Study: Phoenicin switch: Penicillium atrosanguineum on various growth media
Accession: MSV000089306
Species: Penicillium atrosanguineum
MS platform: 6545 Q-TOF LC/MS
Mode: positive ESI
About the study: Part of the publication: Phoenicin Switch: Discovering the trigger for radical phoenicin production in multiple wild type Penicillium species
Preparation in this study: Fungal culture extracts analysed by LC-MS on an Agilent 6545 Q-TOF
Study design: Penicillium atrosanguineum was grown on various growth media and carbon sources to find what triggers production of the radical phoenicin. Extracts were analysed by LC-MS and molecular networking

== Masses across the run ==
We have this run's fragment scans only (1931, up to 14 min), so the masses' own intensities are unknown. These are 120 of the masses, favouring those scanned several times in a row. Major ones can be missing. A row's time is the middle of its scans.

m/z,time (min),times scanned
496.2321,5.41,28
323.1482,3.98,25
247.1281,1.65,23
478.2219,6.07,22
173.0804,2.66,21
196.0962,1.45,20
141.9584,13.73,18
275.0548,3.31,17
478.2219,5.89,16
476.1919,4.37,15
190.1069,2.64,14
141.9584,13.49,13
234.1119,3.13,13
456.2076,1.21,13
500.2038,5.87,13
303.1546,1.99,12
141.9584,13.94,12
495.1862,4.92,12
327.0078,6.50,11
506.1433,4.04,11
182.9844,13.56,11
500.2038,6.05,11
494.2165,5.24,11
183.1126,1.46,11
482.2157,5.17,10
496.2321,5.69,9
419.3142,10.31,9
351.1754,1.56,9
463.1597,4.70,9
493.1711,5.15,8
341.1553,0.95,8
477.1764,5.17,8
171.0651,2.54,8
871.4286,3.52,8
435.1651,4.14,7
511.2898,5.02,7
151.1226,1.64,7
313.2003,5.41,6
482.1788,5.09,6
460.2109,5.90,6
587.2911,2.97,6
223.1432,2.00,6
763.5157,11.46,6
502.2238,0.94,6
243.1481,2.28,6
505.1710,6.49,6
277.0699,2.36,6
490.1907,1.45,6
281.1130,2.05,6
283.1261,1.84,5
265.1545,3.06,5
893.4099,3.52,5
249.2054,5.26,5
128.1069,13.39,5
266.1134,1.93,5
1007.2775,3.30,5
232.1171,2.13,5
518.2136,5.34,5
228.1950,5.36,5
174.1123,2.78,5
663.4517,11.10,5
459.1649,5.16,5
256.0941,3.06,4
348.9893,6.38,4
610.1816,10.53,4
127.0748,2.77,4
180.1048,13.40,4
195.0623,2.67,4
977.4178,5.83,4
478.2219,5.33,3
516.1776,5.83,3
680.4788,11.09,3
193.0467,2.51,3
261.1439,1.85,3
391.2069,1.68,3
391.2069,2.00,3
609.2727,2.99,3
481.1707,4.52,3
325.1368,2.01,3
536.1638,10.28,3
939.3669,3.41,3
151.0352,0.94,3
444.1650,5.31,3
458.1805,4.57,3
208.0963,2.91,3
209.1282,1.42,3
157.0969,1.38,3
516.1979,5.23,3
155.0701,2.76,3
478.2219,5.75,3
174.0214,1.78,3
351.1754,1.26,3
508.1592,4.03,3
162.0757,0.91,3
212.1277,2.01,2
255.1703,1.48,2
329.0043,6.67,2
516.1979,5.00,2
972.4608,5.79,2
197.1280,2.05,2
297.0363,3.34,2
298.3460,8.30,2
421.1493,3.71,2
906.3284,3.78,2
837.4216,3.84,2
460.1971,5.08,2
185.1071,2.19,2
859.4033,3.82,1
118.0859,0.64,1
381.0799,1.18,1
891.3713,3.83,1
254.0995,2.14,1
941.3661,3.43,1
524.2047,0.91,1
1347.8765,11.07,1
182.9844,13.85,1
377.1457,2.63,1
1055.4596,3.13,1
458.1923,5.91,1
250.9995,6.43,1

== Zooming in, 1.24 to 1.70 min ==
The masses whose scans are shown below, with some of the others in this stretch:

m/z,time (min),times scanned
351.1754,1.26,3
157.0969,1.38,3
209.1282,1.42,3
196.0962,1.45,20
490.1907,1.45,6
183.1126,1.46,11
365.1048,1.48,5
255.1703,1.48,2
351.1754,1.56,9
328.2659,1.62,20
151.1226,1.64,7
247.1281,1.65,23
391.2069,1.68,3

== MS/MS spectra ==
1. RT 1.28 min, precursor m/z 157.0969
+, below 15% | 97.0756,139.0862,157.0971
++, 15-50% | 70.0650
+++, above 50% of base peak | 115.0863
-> Ion C7H13N2O2+, likely [M+H]+ of C7H12N2O2; structure open.
Peak formulas, by exact mass: 70.0650: C4H8N+ (C3H5NO2 lost) | 115.0863: C5H11N2O+ (C2H2O lost) | 139.0862: C7H11N2O+ (H2O lost) | 157.0971: C7H13N2O2+ precursor
Chance of each structure for C7H12N2O2 [M+H]+: CC(=O)NC1CCCNC1=O, p=0.33 | not listed, p=0.67

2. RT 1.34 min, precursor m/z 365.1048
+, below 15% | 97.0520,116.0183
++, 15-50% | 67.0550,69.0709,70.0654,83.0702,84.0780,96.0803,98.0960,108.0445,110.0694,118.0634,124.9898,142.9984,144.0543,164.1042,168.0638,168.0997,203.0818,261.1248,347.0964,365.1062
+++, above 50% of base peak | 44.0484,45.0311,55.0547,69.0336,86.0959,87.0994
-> Low-mass fragments fit 108.0445 C6H6NO+, 98.0960 C6H12N+, 96.0803 C6H10N+, 86.0959 C5H12N+, 70.0654 C4H8N+, 67.0550 C5H7+, 55.0547 C4H7+, 44.0484 C2H6N+. Often a marker: 86.0959 (leucine or isoleucine immonium), 70.0654 (proline immonium); isomers are possible.

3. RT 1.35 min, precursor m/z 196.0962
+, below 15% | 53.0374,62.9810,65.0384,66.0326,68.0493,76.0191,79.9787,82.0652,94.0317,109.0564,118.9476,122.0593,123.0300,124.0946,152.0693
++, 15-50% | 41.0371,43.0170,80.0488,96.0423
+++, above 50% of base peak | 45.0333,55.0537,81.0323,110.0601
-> Composition C10H14NO3+; not identified further.
Peak formulas, by exact mass: 43.0170: C2H3O+ | 45.0333: C2H5O+ | 53.0374: C4H5+ | 55.0537: C4H7+ | 65.0384: C5H5+ | 66.0326: C4H4N+ | 68.0493: C4H6N+ | 80.0488: C5H6N+ | 81.0323: C5H5O+ | 82.0652: C5H8N+ | 110.0601: C6H8NO+ (C4H6O2 lost) | 122.0593: C7H8NO+ (C3H6O2 lost) | 152.0693: C8H10NO2+ (C2H4O lost)

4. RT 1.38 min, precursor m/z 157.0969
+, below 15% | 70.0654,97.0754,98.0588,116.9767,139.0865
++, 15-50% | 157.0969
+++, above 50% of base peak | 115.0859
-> Ion C7H13N2O2+, likely [M+H]+ of C7H12N2O2; structure open.
Peak formulas, by exact mass: 70.0654: C4H8N+ (C3H5NO2 lost) | 97.0754: C5H9N2+ (C2H4O2 lost) | 115.0859: C5H11N2O+ (C2H2O lost) | 139.0865: C7H11N2O+ (H2O lost) | 157.0969: C7H13N2O2+ precursor
Chance of each structure for C7H12N2O2 [M+H]+: CC(=O)NC1CCCNC1=O, p=0.33 | not listed, p=0.67

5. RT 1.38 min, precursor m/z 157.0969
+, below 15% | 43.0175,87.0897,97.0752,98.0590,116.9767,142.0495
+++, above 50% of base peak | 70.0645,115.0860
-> Ion C7H13N2O2+, likely [M+H]+ of C7H12N2O2; structure open.
Peak formulas, by exact mass: 70.0645: C4H8N+ (C3H5NO2 lost) | 97.0752: C5H9N2+ (C2H4O2 lost) | 115.0860: C5H11N2O+ (C2H2O lost)
Chance of each structure: CC(=O)NC1CCCNC1=O as [M+H]+, p=0.26 | N-(1-formylpyrrolidin-2-yl)acetamide, CC(=O)NC1CCCN1C=O as [M+H]+, p=0.05 | N-Alpha-Acetyl-Ornithine, CC(=O)NC(CCCN)C(=O)O as [M+H-H2O]+, p=0.03 | not listed, p=0.66

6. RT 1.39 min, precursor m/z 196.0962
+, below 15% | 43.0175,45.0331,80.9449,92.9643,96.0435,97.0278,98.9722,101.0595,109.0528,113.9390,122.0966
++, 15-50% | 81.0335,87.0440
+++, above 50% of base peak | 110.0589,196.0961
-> Composition C10H14NO3+; not identified further.
Peak formulas, by exact mass: 45.0331: C2H5O+ | 81.0335: C5H5O+ | 87.0440: C4H7O2+ | 96.0435: C5H6NO+ | 97.0278: C5H5O2+ (C5H9NO lost) | 101.0595: C5H9O2+ (C5H5NO lost) | 109.0528: C6H7NO+• | 110.0589: C6H8NO+ (C4H6O2 lost) | 122.0966: C8H12N+ (C2H2O3 lost) | 196.0961: C10H14NO3+ precursor

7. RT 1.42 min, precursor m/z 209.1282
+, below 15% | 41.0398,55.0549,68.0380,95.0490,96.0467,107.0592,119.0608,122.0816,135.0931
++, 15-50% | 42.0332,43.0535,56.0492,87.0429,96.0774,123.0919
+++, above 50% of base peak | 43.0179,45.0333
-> Tentative composition C11H17N2O2+.
Peak formulas, by exact mass: 42.0332: C2H4N+ | 43.0179: C2H3O+ | 43.0535: C3H7+ | 45.0333: C2H5O+ | 55.0549: C4H7+ | 56.0492: C3H6N+ | 87.0429: C4H7O2+ | 95.0490: C6H7O+ | 107.0592: C6H7N2+ | 119.0608: C7H7N2+ (C4H10O2 lost) | 123.0919: C7H11N2+ (C4H6O2 lost)

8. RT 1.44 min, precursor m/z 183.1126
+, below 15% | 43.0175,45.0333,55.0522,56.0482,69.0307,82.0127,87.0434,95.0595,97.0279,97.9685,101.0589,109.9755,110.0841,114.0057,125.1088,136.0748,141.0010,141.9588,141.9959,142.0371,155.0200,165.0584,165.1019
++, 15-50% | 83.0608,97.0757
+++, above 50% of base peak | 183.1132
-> Tentative composition C9H15N2O2+.
Peak formulas, by exact mass: 43.0175: C2H3O+ | 45.0333: C2H5O+ | 56.0482: C3H6N+ | 83.0608: C4H7N2+ | 87.0434: C4H7O2+ (C5H8N2 lost) | 95.0595: C5H7N2+ (C4H8O2 lost) | 97.0279: C5H5O2+ (C4H10N2 lost) | 97.0757: C5H9N2+ (C4H6O2 lost) | 101.0589: C5H9O2+ (C4H6N2 lost) | 136.0748: C8H10NO+ (CH5NO lost) | 165.1019: C9H13N2O+ (H2O lost) | 183.1132: C9H15N2O2+ precursor
Chance of each structure for C9H14N2O2 [M+H]+: 4-(4,5-dimethylimidazol-1-yl)butanoic acid, Cc1ncn(CCCC(=O)O)c1C, p=0.12 | not listed, p=0.88

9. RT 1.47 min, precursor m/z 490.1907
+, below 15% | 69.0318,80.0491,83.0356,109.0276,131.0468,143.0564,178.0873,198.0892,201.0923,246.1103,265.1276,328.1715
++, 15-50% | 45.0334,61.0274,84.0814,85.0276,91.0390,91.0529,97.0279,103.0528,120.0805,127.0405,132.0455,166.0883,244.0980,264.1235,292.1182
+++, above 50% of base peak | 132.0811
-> Tentative composition C21H32NO12+.
Peak formulas, by exact mass: 45.0334: C2H5O+ | 61.0274: C2H5O2+ | 85.0276: C4H5O2+ | 91.0390: C3H7O3+ | 91.0529: C7H7+ | 97.0279: C5H5O2+ | 109.0276: C6H5O2+ | 246.1103: C14H16NO3+ | 264.1235: C14H18NO4+ | 292.1182: C15H18NO5+

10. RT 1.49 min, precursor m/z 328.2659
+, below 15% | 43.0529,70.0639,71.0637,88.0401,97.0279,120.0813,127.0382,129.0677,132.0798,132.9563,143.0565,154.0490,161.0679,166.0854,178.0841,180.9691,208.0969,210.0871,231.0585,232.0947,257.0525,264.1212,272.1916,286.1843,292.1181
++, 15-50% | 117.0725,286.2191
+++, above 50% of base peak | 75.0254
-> Formula candidates: C19H38NOS+, score 0.19. Losses from the precursor: C3H6 to 286.2191. Low-mass fragments fit 120.0813 C8H10N+.

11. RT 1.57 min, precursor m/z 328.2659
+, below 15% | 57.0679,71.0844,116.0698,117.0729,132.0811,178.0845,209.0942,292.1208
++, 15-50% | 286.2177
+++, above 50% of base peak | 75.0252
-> Formula candidates: C19H38NOS+, score 0.28. Losses from the precursor: C3H6 to 286.2177.

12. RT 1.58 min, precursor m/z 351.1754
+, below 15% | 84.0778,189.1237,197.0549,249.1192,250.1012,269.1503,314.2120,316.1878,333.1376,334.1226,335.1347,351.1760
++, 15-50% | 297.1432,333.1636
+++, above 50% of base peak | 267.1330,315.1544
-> Ion C14H27N2O8+, likely [M+H]+ of C14H26N2O8; structure open.
Peak formulas, by exact mass: 189.1237: C8H17N2O3+ | 267.1330: C13H19N2O4+ | 269.1503: C13H21N2O4+ | 297.1432: C14H21N2O5+ (3 H2O lost) | 315.1544: C14H23N2O6+ (2 H2O lost) | 333.1636: C14H25N2O7+ (H2O lost) | 351.1760: C14H27N2O8+ precursor
Chance of each structure for C14H26N2O8 [M+H]+: CC(C)CC(NC(=O)CNCC(=O)C(O)C(O)C(O)CO)C(=O)O (in silico), p=0.09 | CC(C)CC(NC(=O)CNC(C=O)C(O)C(O)C(O)CO)C(=O)O (in silico), p=0.08 | not listed, p=0.83

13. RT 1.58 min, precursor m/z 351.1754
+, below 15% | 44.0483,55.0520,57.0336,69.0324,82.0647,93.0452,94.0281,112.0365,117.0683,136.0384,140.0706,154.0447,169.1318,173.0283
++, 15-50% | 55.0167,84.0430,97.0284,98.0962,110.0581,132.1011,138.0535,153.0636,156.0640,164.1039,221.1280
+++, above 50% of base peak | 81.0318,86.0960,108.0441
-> Ion C14H27N2O8+, likely [M+H]+ of C14H26N2O8; structure open. Likely class: Carboxylic acids and derivatives. This scan alone may not settle the call.
Peak formulas, by exact mass: 44.0483: C2H6N+ | 55.0167: C3H3O+ | 57.0336: C3H5O+ | 69.0324: C4H5O+ | 82.0647: C5H8N+ | 84.0430: C4H6NO+ | 86.0960: C5H12N+ | 93.0452: C5H5N2+ | 94.0281: C5H4NO+ | 97.0284: C5H5O2+ | 98.0962: C6H12N+ | 108.0441: C6H6NO+ | 132.1011: C6H14NO2+ | 136.0384: C7H6NO2+ | 138.0535: C7H8NO2+ | 140.0706: C7H10NO2+ | 156.0640: C7H10NO3+ | 221.1280: C12H17N2O2+

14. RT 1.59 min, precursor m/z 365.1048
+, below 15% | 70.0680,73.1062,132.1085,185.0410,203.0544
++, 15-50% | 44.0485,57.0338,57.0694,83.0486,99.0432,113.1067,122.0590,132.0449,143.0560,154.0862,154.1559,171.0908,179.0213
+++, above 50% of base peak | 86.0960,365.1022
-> Losses from the precursor: C6H12O6 to 185.0410. Low-mass fragments fit 171.0908 C11H11N2+, 154.0862 C8H12NO2+, 113.1067 C6H13N2+, 86.0960 C5H12N+, 57.0694 C4H9+, 57.0338 C3H5O+, 44.0485 C2H6N+. Often a marker: 86.0960 (leucine or isoleucine immonium); isomers are possible.

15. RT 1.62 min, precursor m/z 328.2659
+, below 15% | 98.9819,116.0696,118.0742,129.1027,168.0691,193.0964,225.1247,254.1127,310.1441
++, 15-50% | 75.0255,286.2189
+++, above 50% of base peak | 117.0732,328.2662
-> Formula candidates: C19H38NOS+, score 0.21. Losses from the precursor: C3H6 to 286.2189. Low-mass fragments fit 116.0696 C5H10NO2+.

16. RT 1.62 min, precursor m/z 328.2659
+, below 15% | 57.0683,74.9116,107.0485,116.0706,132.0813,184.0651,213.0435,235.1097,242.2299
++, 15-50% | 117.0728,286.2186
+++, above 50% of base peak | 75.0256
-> Formula candidates: C19H38NOS+, score 0.32. Losses from the precursor: C3H6 to 286.2186. Low-mass fragments fit 116.0706 C5H10NO2+.

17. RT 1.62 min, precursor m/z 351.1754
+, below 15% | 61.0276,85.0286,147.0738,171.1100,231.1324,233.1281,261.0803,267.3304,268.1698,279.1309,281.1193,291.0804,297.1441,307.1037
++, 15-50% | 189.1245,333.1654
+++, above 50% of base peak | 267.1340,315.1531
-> Ion C14H27N2O8+, likely [M+H]+ of C14H26N2O8; structure open.
Peak formulas, by exact mass: 61.0276: C2H5O2+ | 267.1340: C13H19N2O4+ | 297.1441: C14H21N2O5+ (3 H2O lost) | 315.1531: C14H23N2O6+ (2 H2O lost) | 333.1654: C14H25N2O7+ (H2O lost)
Chance of each structure for C14H26N2O8 [M+H]+: CC(C)CC(NC(=O)CNCC(=O)C(O)C(O)C(O)CO)C(=O)O (in silico), p=0.09 | CC(C)CC(NC(=O)CNC(C=O)C(O)C(O)C(O)CO)C(=O)O (in silico), p=0.08 | not listed, p=0.83

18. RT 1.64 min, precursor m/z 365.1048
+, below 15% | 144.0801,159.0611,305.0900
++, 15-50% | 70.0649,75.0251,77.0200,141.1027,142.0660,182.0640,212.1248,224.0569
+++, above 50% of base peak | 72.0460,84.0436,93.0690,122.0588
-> Low-mass fragments fit 144.0801 C10H10N+, 141.1027 C7H13N2O+, 93.0690 C7H9+, 84.0436 C4H6NO+, 70.0649 C4H8N+. Often a marker: 84.0436 (glutamate or glutamine fragment), 70.0649 (proline immonium); isomers are possible.

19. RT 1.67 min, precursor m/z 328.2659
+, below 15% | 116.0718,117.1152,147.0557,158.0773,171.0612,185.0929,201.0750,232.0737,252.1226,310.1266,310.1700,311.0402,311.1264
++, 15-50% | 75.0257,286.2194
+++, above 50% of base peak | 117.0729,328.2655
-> Formula candidates: C19H38NOS+, score 0.23. Losses from the precursor: C3H6 to 286.2194.

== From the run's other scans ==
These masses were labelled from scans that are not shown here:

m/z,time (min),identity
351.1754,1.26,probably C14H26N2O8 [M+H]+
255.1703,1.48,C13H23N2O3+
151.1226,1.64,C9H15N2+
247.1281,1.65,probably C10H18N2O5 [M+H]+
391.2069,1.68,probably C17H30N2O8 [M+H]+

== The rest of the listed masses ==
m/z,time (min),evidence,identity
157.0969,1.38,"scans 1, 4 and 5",probably C7H12N2O2 [M+H]+
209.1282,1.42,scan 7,tentatively C11H17N2O2+
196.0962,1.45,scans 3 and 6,C10H14NO3+
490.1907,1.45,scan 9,tentatively C21H32NO12+
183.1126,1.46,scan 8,tentatively C9H15N2O2+
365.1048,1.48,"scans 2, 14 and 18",unknown
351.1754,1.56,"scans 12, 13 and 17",probably C14H26N2O8 [M+H]+
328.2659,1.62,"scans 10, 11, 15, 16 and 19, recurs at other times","unknown (perhaps background, or a peak's tail)"